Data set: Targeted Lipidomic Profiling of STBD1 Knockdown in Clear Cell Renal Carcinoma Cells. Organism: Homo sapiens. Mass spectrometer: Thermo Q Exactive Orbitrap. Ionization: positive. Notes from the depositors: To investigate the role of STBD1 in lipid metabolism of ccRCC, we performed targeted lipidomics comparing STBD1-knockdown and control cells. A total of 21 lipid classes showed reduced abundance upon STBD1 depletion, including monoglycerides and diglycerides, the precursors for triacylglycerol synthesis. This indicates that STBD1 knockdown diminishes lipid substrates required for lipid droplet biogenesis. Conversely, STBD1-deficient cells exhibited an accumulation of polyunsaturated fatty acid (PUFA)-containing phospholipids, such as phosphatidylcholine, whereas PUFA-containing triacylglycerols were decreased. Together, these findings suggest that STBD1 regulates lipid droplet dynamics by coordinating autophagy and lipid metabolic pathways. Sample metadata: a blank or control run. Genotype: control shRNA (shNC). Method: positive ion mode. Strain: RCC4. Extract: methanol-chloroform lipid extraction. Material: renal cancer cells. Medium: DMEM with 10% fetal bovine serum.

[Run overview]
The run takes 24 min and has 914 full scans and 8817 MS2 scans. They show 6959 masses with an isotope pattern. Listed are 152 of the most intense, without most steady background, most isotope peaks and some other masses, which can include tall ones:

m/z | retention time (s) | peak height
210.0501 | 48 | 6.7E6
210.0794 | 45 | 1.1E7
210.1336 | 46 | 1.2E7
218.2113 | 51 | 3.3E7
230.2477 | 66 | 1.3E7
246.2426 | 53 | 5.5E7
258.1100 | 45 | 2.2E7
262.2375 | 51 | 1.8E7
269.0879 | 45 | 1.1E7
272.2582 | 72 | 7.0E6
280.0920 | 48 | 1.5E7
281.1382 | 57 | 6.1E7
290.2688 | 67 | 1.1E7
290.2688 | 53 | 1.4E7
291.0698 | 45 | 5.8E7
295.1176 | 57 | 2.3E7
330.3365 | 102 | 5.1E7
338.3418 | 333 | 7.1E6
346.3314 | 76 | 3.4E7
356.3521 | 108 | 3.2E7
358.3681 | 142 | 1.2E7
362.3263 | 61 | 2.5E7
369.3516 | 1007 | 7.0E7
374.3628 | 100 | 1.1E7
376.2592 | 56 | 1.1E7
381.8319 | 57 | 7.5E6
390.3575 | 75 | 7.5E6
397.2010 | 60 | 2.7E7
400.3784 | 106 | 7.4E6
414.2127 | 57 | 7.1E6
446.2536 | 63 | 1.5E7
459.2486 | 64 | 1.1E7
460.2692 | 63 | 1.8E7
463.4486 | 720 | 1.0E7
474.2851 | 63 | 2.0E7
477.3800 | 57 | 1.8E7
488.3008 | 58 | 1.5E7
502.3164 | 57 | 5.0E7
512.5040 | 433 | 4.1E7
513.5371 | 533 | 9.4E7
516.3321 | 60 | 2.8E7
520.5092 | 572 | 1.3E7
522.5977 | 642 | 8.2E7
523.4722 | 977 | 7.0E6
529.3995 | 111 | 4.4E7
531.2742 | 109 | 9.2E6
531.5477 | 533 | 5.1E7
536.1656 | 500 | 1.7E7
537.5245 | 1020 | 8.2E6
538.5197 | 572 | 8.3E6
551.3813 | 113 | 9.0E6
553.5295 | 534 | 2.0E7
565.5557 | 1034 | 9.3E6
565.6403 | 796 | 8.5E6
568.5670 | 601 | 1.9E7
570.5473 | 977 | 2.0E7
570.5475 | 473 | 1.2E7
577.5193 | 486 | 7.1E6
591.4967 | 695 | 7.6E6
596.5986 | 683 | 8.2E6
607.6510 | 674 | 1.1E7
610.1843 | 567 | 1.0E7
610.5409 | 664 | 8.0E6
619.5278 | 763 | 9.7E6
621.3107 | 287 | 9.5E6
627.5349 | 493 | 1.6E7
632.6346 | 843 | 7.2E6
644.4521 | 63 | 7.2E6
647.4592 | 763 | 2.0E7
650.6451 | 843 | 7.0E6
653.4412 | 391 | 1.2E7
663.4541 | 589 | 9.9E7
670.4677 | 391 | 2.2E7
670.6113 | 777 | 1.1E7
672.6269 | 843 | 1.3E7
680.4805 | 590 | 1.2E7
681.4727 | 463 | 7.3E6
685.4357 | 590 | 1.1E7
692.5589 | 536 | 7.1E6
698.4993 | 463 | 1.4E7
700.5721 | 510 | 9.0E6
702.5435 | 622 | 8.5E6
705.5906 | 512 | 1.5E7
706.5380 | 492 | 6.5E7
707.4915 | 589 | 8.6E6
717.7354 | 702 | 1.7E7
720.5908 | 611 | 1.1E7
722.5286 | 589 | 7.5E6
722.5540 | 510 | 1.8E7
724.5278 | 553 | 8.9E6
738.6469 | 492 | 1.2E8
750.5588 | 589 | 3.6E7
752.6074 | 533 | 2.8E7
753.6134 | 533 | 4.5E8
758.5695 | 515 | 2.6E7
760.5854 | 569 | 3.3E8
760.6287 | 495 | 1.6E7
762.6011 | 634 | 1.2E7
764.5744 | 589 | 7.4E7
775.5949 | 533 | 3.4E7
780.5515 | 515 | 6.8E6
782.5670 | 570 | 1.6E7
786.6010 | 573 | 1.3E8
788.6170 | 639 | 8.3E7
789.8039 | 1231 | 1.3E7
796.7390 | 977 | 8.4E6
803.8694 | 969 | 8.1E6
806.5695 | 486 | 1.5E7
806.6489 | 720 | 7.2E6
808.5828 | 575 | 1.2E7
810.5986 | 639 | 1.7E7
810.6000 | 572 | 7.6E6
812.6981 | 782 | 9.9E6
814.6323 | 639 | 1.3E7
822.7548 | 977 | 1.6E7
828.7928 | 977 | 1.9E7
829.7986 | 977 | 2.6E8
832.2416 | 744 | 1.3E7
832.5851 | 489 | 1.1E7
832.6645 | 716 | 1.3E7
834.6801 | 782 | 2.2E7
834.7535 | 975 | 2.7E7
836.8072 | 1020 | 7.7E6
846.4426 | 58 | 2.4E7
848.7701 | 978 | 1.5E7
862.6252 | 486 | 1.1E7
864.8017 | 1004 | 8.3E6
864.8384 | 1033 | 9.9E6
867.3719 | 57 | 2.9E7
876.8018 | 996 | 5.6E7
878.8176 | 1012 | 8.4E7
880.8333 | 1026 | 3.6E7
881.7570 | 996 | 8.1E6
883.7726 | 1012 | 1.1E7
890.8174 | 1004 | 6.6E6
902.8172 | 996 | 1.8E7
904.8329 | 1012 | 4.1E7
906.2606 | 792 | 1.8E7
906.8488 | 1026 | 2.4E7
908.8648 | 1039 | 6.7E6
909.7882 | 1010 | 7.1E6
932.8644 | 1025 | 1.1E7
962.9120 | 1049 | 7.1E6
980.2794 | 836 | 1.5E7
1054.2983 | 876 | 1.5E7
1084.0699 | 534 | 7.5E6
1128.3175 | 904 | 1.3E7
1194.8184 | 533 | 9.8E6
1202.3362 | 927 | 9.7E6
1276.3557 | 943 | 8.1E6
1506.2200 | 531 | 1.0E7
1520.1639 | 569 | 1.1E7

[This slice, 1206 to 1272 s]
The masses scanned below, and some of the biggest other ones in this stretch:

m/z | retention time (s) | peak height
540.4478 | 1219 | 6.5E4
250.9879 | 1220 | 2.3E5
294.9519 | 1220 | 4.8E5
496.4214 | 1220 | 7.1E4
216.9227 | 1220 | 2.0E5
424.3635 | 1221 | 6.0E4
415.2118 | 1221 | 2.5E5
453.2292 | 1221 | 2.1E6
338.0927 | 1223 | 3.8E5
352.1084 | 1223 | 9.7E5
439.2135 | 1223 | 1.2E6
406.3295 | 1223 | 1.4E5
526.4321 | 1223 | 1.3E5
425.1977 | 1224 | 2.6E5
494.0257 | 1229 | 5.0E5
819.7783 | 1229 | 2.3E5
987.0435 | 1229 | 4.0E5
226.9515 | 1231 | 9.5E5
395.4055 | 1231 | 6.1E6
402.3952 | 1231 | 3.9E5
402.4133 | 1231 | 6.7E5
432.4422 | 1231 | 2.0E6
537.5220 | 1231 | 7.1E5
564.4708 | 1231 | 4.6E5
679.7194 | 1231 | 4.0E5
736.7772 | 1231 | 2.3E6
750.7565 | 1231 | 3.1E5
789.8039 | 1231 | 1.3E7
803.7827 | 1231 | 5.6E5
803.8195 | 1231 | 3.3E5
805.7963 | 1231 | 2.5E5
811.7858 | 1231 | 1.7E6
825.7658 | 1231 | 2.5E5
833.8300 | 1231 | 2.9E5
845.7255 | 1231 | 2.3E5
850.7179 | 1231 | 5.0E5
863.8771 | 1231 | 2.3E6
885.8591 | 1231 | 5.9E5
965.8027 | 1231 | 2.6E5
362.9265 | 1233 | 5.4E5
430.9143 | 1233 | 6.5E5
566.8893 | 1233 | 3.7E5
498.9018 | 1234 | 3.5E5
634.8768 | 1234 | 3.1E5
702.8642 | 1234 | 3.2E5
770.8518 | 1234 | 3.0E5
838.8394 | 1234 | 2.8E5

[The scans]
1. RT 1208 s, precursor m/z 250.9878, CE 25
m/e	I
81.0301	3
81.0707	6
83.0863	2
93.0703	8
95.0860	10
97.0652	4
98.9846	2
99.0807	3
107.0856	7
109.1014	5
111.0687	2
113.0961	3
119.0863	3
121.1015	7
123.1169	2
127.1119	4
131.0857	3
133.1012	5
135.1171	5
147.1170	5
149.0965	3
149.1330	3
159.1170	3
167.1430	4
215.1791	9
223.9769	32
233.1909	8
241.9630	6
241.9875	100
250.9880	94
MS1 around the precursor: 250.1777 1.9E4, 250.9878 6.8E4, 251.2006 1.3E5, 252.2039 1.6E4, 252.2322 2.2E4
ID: Precursor loses HCN to 223.9769. No confident formula. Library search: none. The spectrum may be mixed.

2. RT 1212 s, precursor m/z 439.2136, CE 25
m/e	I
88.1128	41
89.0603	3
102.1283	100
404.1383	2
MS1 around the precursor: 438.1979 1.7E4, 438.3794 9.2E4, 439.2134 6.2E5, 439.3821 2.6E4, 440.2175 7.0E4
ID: Low-mass fragments fit 102.1283 C6H16N+, 88.1128 C5H14N+. Tentative formulas, best first: C27H27N4O2+, score 0.27. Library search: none.

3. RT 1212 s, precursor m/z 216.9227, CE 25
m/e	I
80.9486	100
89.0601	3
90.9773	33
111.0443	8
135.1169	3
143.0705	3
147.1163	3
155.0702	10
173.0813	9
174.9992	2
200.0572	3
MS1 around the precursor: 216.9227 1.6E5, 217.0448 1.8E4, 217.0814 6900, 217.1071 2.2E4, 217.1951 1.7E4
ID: Probably not a sample metabolite as such: salt cluster ion, C2H2O4ClNa4+.

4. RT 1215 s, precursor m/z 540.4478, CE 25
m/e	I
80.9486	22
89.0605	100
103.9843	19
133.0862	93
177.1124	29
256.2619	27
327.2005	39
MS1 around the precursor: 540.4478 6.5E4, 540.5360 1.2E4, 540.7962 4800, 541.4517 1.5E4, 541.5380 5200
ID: Tentatively CCCCCCCCCCCCCCOCCOCCOCCOCCOCCOCCOCCO or a related isomer (C28H58O8, [M+NH4]+). Class: Organooxygen compounds.

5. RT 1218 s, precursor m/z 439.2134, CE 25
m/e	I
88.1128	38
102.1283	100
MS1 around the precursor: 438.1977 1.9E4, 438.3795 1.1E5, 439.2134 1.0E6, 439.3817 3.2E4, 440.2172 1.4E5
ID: Tentative formulas, best first: C27H27N4O2+, score 0.62. The first would be C27H26N4O2 as [M+H]+. Under C27H27N4O2+: fragment formulas: 102.1283 C6H16N+, 88.1128 C5H14N+. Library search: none.

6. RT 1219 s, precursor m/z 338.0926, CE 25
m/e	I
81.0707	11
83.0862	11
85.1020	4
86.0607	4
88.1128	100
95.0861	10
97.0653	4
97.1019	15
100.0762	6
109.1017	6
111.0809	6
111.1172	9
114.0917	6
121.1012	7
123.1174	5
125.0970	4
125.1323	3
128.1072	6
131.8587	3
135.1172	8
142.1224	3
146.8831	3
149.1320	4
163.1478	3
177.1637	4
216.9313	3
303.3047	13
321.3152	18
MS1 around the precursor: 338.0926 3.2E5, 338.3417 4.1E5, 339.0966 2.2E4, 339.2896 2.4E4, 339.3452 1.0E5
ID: Low-mass fragments fit 135.1172 C10H15+, 128.1072 C7H14NO+, 114.0917 C6H12NO+, 111.1172 C8H15+, 111.0809 C7H11O+, 109.1017 C8H13+, 100.0762 C5H10NO+, 97.1019 C7H13+, 95.0861 C7H11+, 88.1128 C5H14N+, 83.0862 C6H11+, 81.0707 C6H9+. No confident formula. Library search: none. The spectrum may be mixed.

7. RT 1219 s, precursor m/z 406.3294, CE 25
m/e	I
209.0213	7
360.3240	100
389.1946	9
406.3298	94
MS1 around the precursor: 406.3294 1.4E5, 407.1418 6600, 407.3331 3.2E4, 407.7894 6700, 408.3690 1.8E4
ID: The ion is C23H45NNaO3+.

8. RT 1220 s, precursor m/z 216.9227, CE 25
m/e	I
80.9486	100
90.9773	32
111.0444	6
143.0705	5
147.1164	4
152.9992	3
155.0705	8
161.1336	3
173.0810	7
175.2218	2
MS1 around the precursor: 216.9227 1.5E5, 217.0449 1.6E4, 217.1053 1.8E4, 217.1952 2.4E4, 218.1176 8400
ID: Probably not a sample metabolite as such: salt cluster ion, C2H2O4ClNa4+.

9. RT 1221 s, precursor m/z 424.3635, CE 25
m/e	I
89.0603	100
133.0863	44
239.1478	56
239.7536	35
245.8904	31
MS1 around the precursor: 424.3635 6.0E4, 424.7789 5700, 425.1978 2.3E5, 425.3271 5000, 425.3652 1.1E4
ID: Tentatively Laureth-5, CCCCCCCCCCCCOCCOCCOCCOCCOCCO or a related isomer (C22H46O6, [M+NH4]+).

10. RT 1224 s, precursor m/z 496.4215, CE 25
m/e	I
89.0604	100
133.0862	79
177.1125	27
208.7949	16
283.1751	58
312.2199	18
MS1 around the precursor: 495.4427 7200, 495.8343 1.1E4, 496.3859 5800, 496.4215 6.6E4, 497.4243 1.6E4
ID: Ion C26H58NO7+, likely [M+NH4]+ of C26H54O7; structure open. Class: Organooxygen compounds.

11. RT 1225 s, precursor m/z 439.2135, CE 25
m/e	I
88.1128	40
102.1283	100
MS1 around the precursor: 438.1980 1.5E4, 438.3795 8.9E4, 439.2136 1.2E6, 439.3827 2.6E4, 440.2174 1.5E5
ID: Tentative formulas, best first: C27H27N4O2+, score 0.54. The first would be C27H26N4O2 as [M+H]+. Under C27H27N4O2+: assigned ions: 102.1283 C6H16N+, 88.1128 C5H14N+. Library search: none.

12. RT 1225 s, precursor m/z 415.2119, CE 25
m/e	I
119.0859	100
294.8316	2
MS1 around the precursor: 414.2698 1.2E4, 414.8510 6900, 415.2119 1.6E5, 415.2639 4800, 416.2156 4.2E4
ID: Best ion formula, uncertain: C24H31O6+.
Annotated peaks: 119.0859 = C9H11+

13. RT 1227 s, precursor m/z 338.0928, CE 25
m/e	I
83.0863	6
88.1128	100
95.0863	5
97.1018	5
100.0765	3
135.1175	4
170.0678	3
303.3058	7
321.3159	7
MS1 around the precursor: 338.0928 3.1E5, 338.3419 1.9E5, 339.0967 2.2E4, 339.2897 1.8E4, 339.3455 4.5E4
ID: Low-mass fragments fit 97.1018 C7H13+, 95.0863 C7H11+, 88.1128 C5H14N+, 83.0863 C6H11+. No confident formula. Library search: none.

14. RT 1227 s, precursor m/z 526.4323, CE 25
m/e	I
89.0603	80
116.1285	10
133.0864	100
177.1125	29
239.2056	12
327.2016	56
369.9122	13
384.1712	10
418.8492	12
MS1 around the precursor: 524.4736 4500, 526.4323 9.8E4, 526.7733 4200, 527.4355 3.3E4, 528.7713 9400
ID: Ion C27H60NO8+, likely [M+NH4]+ of C27H56O8; structure open.
Structure candidates for C27H56O8 [M+NH4]+, most likely first: CCCCCCCCCCCCCOCCOCCOCCOCCOCCOCCOCCO (0.19); CCCCCCCCCCCC(C)OCCOCCOCCOCCOCCOCCOCCO (in silico) (0.10); something else (0.71)

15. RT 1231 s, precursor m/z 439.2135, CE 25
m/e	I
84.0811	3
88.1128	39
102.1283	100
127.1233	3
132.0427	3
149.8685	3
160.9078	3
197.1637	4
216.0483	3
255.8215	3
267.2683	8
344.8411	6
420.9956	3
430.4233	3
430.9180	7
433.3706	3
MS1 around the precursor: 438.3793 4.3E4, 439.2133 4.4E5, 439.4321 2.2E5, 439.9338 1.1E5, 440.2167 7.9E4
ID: Low-mass fragments fit 102.1283 C6H16N+, 88.1128 C5H14N+. No confident formula. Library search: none.

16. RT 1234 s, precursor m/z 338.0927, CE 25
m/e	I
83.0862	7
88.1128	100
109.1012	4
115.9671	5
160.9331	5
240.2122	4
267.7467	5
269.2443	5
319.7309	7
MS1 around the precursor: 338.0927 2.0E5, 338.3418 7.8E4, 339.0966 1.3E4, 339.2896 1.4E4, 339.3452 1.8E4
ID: Low-mass fragments fit 88.1128 C5H14N+, 83.0862 C6H11+. No confident formula. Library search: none.

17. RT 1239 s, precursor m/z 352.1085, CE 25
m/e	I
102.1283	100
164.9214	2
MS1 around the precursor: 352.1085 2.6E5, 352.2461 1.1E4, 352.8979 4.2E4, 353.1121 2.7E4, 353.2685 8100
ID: Low-mass fragments fit 102.1283 C6H16N+. Tentative formulas, best first: C9H22NO13+, score 0.40. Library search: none.

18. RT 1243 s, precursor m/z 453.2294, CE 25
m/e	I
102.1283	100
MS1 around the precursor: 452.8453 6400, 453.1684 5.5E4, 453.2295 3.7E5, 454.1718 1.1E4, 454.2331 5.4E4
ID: Low-mass fragments fit 102.1283 C6H16N+. No confident formula. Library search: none.

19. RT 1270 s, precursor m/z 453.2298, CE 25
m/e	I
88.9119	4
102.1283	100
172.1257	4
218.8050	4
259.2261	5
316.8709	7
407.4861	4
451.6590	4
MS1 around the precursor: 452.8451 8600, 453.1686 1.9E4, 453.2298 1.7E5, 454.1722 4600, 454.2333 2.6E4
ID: Low-mass fragments fit 102.1283 C6H16N+. No confident formula. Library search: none.

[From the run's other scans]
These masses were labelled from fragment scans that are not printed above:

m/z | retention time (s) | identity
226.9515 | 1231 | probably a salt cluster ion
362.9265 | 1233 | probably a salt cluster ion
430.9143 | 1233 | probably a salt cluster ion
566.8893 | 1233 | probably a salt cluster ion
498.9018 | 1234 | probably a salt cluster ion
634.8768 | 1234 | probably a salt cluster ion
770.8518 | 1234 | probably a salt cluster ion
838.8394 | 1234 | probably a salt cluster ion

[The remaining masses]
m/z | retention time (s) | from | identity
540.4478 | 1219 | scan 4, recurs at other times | tentatively CCCCCCCCCCCCCCOCCOCCOCCOCCOCCOCCOCCO or an isomer, C28H58O8 [M+NH4]+, usually a lab contaminant (perhaps background, or a peak's tail)
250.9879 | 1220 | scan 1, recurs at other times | not assigned (perhaps background, or a peak's tail)
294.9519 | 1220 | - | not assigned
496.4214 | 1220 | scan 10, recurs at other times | probably C26H54O7 [M+NH4]+ (perhaps background, or a peak's tail)
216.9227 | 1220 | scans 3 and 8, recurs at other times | probably a salt cluster ion (perhaps background, or a peak's tail)
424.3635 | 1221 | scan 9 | tentatively Laureth-5 or an isomer, C22H46O6 [M+NH4]+, usually a lab contaminant
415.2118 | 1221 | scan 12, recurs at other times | tentatively C24H31O6+ (perhaps background, or a peak's tail)
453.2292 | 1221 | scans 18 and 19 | not assigned
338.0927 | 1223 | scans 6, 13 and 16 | not assigned
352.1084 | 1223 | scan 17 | not assigned
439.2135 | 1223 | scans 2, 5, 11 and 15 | not assigned
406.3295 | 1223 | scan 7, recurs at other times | probably C23H45NNaO3+ (perhaps background, or a peak's tail)
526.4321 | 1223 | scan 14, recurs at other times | probably C27H56O8 [M+NH4]+ (perhaps background, or a peak's tail)
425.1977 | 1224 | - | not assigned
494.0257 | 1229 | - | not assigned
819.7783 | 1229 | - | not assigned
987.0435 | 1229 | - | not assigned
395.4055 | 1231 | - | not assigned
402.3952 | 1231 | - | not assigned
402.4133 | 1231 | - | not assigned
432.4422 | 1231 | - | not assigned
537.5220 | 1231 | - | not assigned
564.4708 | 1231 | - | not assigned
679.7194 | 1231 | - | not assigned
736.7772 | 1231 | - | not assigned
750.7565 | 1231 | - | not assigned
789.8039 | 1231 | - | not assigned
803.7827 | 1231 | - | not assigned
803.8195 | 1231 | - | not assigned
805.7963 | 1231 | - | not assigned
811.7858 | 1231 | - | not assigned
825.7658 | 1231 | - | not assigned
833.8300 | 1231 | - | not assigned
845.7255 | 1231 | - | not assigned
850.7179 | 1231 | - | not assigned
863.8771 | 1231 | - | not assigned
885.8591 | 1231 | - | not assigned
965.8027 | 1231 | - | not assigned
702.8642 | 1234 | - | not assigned